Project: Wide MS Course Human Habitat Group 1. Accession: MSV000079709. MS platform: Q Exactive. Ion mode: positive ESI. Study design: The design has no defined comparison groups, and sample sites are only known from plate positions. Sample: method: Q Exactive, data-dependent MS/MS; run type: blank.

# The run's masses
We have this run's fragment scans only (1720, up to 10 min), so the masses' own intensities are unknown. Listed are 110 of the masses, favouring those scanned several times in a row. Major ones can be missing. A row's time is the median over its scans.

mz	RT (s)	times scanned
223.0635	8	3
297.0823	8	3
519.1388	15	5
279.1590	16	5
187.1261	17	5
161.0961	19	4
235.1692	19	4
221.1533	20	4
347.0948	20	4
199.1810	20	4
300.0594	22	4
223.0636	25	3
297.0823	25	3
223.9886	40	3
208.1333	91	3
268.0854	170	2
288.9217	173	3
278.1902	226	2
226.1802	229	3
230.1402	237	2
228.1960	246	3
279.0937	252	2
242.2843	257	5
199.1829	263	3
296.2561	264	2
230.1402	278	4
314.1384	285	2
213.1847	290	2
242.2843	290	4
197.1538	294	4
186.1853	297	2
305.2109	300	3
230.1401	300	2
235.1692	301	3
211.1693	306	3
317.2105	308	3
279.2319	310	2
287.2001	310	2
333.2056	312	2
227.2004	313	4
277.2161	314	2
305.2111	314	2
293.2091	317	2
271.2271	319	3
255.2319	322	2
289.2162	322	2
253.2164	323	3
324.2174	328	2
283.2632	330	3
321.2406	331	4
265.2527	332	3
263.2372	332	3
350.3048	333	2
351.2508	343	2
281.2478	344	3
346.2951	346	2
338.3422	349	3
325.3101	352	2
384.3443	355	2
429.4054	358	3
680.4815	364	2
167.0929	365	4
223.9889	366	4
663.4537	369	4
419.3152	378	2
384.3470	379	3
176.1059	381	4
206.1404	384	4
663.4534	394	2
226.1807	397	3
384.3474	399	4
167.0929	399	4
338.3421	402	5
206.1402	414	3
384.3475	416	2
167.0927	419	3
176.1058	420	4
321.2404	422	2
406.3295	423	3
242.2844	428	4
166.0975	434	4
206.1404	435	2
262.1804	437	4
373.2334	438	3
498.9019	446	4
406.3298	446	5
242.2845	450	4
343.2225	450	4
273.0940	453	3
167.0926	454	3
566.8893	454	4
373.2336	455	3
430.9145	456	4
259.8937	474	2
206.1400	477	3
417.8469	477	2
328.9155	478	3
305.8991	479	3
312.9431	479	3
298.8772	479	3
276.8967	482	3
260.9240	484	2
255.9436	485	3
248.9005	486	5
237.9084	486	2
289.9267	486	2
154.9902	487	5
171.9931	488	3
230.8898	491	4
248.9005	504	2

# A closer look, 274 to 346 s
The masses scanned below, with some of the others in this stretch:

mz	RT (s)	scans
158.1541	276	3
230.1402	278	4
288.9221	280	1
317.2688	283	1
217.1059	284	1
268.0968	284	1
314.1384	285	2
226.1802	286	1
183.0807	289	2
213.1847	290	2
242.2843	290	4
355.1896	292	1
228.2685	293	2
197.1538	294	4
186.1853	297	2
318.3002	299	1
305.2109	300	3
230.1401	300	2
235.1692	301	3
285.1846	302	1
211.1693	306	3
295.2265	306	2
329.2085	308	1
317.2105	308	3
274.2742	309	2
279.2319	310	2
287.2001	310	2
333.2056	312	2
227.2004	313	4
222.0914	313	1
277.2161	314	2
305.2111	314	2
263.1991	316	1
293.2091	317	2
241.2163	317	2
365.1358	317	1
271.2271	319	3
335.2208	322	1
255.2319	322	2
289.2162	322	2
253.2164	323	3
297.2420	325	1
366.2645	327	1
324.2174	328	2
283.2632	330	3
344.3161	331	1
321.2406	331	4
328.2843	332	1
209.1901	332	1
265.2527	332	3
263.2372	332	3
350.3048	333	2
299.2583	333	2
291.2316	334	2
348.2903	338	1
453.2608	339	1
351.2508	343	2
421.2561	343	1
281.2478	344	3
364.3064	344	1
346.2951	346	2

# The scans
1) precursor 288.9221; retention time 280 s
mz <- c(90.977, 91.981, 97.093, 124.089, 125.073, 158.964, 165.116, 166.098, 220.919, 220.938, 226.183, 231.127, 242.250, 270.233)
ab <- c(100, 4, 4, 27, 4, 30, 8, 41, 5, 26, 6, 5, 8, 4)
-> Likely inorganic or metal-containing ion. (p = 0.80)

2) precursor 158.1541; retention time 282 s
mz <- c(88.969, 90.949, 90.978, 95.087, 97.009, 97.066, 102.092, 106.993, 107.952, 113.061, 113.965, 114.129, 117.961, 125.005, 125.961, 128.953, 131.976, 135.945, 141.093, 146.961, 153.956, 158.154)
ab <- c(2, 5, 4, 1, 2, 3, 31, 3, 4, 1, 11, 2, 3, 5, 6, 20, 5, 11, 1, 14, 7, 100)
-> Ion formula probably C9H20NO+.

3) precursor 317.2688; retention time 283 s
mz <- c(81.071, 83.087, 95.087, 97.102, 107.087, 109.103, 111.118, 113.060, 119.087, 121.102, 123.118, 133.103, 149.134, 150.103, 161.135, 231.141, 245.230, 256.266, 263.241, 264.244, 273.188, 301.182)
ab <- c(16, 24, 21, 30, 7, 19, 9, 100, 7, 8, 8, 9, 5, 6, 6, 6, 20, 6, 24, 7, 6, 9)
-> Ion formula probably C18H37O4+. This ion alone may not settle the call. (p = 0.73).
Peak assignments: m/z 81.071 C6H9+; m/z 97.102 C7H13+; m/z 107.087 C8H11+; m/z 109.103 C8H13+; m/z 111.118 C8H15+; m/z 113.060 C6H9O2+; m/z 119.087 C9H11+; m/z 121.102 C9H13+; m/z 123.118 C9H15+; m/z 133.103 C10H13+; m/z 149.134 C11H17+

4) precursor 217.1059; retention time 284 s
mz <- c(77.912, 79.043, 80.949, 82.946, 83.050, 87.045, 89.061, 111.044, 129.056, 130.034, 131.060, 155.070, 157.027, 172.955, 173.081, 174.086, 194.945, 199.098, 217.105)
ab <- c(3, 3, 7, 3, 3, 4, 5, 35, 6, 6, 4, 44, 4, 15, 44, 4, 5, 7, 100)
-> Low-mass fragments fit 155.070 C8H11O3+, 111.044 C6H7O2+. Formula: undetermined. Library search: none.

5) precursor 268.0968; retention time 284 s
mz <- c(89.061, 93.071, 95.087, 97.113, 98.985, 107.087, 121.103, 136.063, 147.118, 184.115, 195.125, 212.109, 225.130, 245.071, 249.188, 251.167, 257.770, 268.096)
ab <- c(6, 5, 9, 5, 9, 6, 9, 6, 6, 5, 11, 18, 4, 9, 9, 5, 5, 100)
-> Ion formula probably C16H14NO3+. This spectrum alone may not be enough to confirm it.

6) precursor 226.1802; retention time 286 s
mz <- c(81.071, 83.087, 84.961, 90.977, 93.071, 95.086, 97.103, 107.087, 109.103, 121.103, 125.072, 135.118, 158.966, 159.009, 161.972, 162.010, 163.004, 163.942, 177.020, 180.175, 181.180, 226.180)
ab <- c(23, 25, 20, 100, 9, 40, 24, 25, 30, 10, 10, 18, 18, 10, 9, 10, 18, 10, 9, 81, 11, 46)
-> Ion formula probably C13H24NO2+.

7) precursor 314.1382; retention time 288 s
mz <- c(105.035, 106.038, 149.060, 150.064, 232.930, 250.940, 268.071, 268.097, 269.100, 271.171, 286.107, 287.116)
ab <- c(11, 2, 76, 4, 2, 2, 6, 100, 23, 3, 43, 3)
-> The ion is C18H20NO4+.

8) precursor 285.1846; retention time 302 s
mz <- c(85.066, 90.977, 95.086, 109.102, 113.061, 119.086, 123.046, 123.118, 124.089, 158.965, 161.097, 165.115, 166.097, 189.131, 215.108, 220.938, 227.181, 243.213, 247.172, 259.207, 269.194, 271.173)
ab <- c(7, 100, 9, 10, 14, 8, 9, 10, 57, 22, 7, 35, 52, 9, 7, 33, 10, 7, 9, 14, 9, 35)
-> Low-mass fragments fit 123.118 C9H15+, 119.086 C9H11+, 109.102 C8H13+. Formula: undetermined. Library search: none.

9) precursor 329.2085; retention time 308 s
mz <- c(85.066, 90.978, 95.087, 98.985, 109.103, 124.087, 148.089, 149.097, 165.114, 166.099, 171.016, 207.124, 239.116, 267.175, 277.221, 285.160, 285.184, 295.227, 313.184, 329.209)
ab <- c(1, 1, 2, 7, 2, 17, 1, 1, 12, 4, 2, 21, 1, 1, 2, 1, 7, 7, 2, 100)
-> The ion is C19H30NaO3+. This ion alone may not settle the call.

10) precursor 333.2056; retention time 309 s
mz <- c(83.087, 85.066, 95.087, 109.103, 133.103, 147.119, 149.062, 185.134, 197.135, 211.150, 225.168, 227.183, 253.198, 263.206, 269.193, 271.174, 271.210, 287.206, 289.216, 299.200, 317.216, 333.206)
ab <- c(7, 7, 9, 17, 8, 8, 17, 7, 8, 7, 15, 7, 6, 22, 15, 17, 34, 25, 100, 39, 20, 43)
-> C20H29O4+; most likely C20H28O4 as [M+H]+. No structure assigned. Some main peaks are unassigned, so the spectrum may be mixed.

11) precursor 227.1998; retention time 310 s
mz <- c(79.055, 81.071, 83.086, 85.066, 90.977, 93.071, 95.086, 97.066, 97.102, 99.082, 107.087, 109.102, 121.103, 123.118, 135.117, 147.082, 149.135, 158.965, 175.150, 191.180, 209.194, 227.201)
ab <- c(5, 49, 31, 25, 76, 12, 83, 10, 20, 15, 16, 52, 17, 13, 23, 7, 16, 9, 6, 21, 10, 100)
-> The ion is C14H27O2+. A better scan would help confirm this.

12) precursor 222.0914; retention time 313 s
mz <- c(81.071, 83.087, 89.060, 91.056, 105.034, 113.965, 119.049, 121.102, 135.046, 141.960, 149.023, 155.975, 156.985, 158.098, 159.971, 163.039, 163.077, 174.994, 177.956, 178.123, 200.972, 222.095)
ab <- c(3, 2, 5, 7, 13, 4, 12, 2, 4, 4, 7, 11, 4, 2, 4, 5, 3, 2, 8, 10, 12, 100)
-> Probably not a sample metabolite as such: iron adduct ion, FeC8H22O3+. (p = 0.62)

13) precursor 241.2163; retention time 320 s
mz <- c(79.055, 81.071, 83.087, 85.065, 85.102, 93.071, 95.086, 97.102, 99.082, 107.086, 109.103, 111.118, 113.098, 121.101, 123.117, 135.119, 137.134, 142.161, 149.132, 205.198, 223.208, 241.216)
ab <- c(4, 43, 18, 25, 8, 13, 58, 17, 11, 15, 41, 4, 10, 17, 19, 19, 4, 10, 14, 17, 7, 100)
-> C15H29O2+; most likely C15H28O2 as [M+H]+. No structure assigned. (p = 0.87).
Peak assignments: m/z 79.055 C6H7+; m/z 81.071 C6H9+; m/z 85.065 C5H9O+; m/z 95.086 C7H11+; m/z 97.102 C7H13+; m/z 107.086 C8H11+; m/z 121.101 C9H13+; m/z 123.117 C9H15+; m/z 137.134 C10H17+; m/z 241.216 precursor

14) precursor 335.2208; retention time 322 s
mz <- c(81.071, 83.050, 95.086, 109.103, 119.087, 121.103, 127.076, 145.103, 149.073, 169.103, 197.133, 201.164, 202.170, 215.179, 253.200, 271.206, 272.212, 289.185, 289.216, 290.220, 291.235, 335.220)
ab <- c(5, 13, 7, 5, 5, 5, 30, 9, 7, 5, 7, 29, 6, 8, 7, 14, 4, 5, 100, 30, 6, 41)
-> Ion formula probably C20H31O4+. This spectrum alone may not be enough to confirm it.

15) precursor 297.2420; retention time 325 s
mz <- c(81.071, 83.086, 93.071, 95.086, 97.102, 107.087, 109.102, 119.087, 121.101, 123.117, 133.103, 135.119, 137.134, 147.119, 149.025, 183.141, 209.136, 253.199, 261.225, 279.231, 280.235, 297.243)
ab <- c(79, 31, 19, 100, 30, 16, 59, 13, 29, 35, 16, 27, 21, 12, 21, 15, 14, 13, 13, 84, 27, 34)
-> The ion is C18H33O3+. A better scan would help confirm this. (p = 0.96).
Peak assignments: m/z 81.071 C6H9+; m/z 83.086 C6H11+; m/z 95.086 C7H11+; m/z 97.102 C7H13+; m/z 109.102 C8H13+; m/z 121.101 C9H13+; m/z 123.117 C9H15+; m/z 297.243 precursor

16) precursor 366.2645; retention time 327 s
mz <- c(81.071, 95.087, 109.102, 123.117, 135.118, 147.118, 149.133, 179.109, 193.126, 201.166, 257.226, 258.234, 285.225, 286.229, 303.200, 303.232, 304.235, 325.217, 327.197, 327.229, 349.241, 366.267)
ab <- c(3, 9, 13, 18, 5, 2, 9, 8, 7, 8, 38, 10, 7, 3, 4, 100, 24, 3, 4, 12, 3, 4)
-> C21H36NO4+; most likely C21H32O4 as [M+NH4]+. No structure assigned.

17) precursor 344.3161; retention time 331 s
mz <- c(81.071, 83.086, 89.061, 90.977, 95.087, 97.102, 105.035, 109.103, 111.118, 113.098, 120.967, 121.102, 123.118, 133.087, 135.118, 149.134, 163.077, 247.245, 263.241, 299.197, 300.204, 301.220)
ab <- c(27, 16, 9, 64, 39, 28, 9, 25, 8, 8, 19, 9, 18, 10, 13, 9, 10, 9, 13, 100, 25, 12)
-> Ion formula probably C20H42NO3+. This ion alone may not settle the call.

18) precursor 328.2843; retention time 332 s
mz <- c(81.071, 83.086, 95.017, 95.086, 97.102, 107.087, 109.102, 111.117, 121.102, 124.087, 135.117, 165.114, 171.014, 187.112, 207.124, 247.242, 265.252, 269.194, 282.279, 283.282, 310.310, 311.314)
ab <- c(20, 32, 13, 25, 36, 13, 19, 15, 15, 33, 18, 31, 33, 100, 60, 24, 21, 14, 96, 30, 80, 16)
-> Ion formula probably C19H38NO3+.

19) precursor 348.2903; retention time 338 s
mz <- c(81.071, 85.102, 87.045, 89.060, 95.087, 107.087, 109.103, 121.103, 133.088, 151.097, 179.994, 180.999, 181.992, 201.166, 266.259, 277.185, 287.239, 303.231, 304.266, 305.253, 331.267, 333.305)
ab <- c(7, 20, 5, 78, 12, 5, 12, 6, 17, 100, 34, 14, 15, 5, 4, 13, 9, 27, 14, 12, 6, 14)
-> Low-mass fragments fit 89.060 C4H9O2+, 85.102 C6H13+. Formula: undetermined. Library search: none.

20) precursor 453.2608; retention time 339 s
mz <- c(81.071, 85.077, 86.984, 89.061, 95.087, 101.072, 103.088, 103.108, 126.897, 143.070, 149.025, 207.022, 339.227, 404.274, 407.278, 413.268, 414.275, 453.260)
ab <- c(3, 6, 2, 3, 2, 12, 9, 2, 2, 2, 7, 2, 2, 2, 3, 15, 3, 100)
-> Low-mass fragments fit 143.070 C7H11O3+, 101.072 C4H9N2O+. Formula: undetermined. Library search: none.

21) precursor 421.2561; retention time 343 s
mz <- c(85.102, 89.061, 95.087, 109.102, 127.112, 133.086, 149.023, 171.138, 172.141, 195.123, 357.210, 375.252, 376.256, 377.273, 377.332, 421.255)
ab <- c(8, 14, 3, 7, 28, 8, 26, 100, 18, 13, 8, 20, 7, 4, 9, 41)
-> Losses from the precursor: CH2O2 to 375.252. Low-mass fragments fit 149.023 C8H5O3+, 133.086 C6H13O3+, 127.112 C8H15O+, 109.102 C8H13+, 85.102 C6H13+. Formula: undetermined. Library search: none.

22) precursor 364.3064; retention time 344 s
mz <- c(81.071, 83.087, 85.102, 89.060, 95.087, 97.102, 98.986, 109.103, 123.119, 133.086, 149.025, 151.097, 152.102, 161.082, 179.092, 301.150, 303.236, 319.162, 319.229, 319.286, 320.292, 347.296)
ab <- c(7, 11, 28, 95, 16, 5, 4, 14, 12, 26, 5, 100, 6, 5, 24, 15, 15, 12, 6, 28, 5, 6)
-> [M+NH4]+ of C19H38O5; a weak lead is 2-[2-(2-dodecoxyethoxy)ethoxy]ethyl formate, CCCCCCCCCCCCOCCOCCOCCOC=O or something close to it. (p = 0.59).
Peak assignments: m/z 81.071 C6H9+; m/z 85.102 C6H13+; m/z 97.102 C7H13+; m/z 151.097 C6H15O4+; m/z 179.092 C7H15O5+; m/z 319.286 C18H39O4+ (CH3NO lost)

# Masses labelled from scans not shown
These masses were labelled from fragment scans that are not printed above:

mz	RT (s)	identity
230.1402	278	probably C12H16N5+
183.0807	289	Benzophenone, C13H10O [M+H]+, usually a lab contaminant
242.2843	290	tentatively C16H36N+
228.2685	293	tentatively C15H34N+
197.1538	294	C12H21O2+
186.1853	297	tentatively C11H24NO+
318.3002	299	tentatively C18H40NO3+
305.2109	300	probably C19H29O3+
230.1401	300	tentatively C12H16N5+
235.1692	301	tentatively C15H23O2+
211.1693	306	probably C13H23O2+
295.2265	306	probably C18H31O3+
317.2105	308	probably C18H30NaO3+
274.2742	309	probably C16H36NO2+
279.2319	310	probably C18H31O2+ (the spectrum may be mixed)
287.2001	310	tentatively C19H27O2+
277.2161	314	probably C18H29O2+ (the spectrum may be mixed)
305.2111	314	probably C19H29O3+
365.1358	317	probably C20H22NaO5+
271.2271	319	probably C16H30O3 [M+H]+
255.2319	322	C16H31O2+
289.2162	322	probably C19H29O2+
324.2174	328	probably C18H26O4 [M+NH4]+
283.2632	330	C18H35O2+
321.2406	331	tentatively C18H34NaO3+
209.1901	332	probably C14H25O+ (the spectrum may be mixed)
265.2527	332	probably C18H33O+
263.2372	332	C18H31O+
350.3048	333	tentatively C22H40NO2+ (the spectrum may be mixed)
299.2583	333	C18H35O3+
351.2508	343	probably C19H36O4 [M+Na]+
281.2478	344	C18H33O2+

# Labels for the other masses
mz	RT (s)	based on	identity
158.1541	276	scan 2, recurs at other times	tentatively C9H20NO+ (perhaps background, or a peak's tail)
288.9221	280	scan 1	probably an inorganic or metal-containing ion
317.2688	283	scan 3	tentatively C18H37O4+
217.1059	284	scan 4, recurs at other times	unassigned (perhaps background, or a peak's tail)
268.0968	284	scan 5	tentatively C16H14NO3+
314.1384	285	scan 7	probably C18H20NO4+
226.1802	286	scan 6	tentatively C13H24NO2+
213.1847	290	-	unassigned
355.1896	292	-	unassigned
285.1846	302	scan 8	unassigned
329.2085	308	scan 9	probably C19H30NaO3+
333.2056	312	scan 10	probably C20H28O4 [M+H]+ (the spectrum may be mixed)
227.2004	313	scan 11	probably C14H27O2+
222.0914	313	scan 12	probably an iron adduct ion
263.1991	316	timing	probably [M+Na]+ of the molecule that gives 241.2163 (C15H28O2)
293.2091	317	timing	probably [M+Na]+ of the molecule that gives 271.2271 (C16H30O3)
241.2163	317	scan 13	probably C15H28O2 [M+H]+
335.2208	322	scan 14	tentatively C20H31O4+
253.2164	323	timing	probably [M+H-H2O]+ of the molecule that gives 271.2271 (C16H30O3)
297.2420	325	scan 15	probably C18H33O3+
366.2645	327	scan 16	probably C21H32O4 [M+NH4]+
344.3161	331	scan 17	tentatively C20H42NO3+
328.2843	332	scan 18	tentatively C19H38NO3+
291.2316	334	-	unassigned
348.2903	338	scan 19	unassigned
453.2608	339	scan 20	unassigned
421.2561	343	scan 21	unassigned
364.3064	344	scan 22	tentatively 2-[2-(2-dodecoxyethoxy)ethoxy]ethyl formate or an isomer, C19H38O5 [M+NH4]+, usually a lab contaminant
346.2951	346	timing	probably [M+NH4]+ of the molecule that gives 351.2508 (C19H36O4)

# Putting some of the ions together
- At 317 s, 2 masses probably come from one molecule, C15H28O2: 241.2163 [M+H]+ and 263.1991 [M+Na]+.
- At 319 s, 3 masses probably come from one molecule, C16H30O3: 271.2271 [M+H]+, 293.2091 [M+Na]+ and 253.2164 [M+H-H2O]+.
- At 343 s, 2 masses probably come from one molecule, C19H36O4: 351.2508 [M+Na]+ and 346.2951 [M+NH4]+.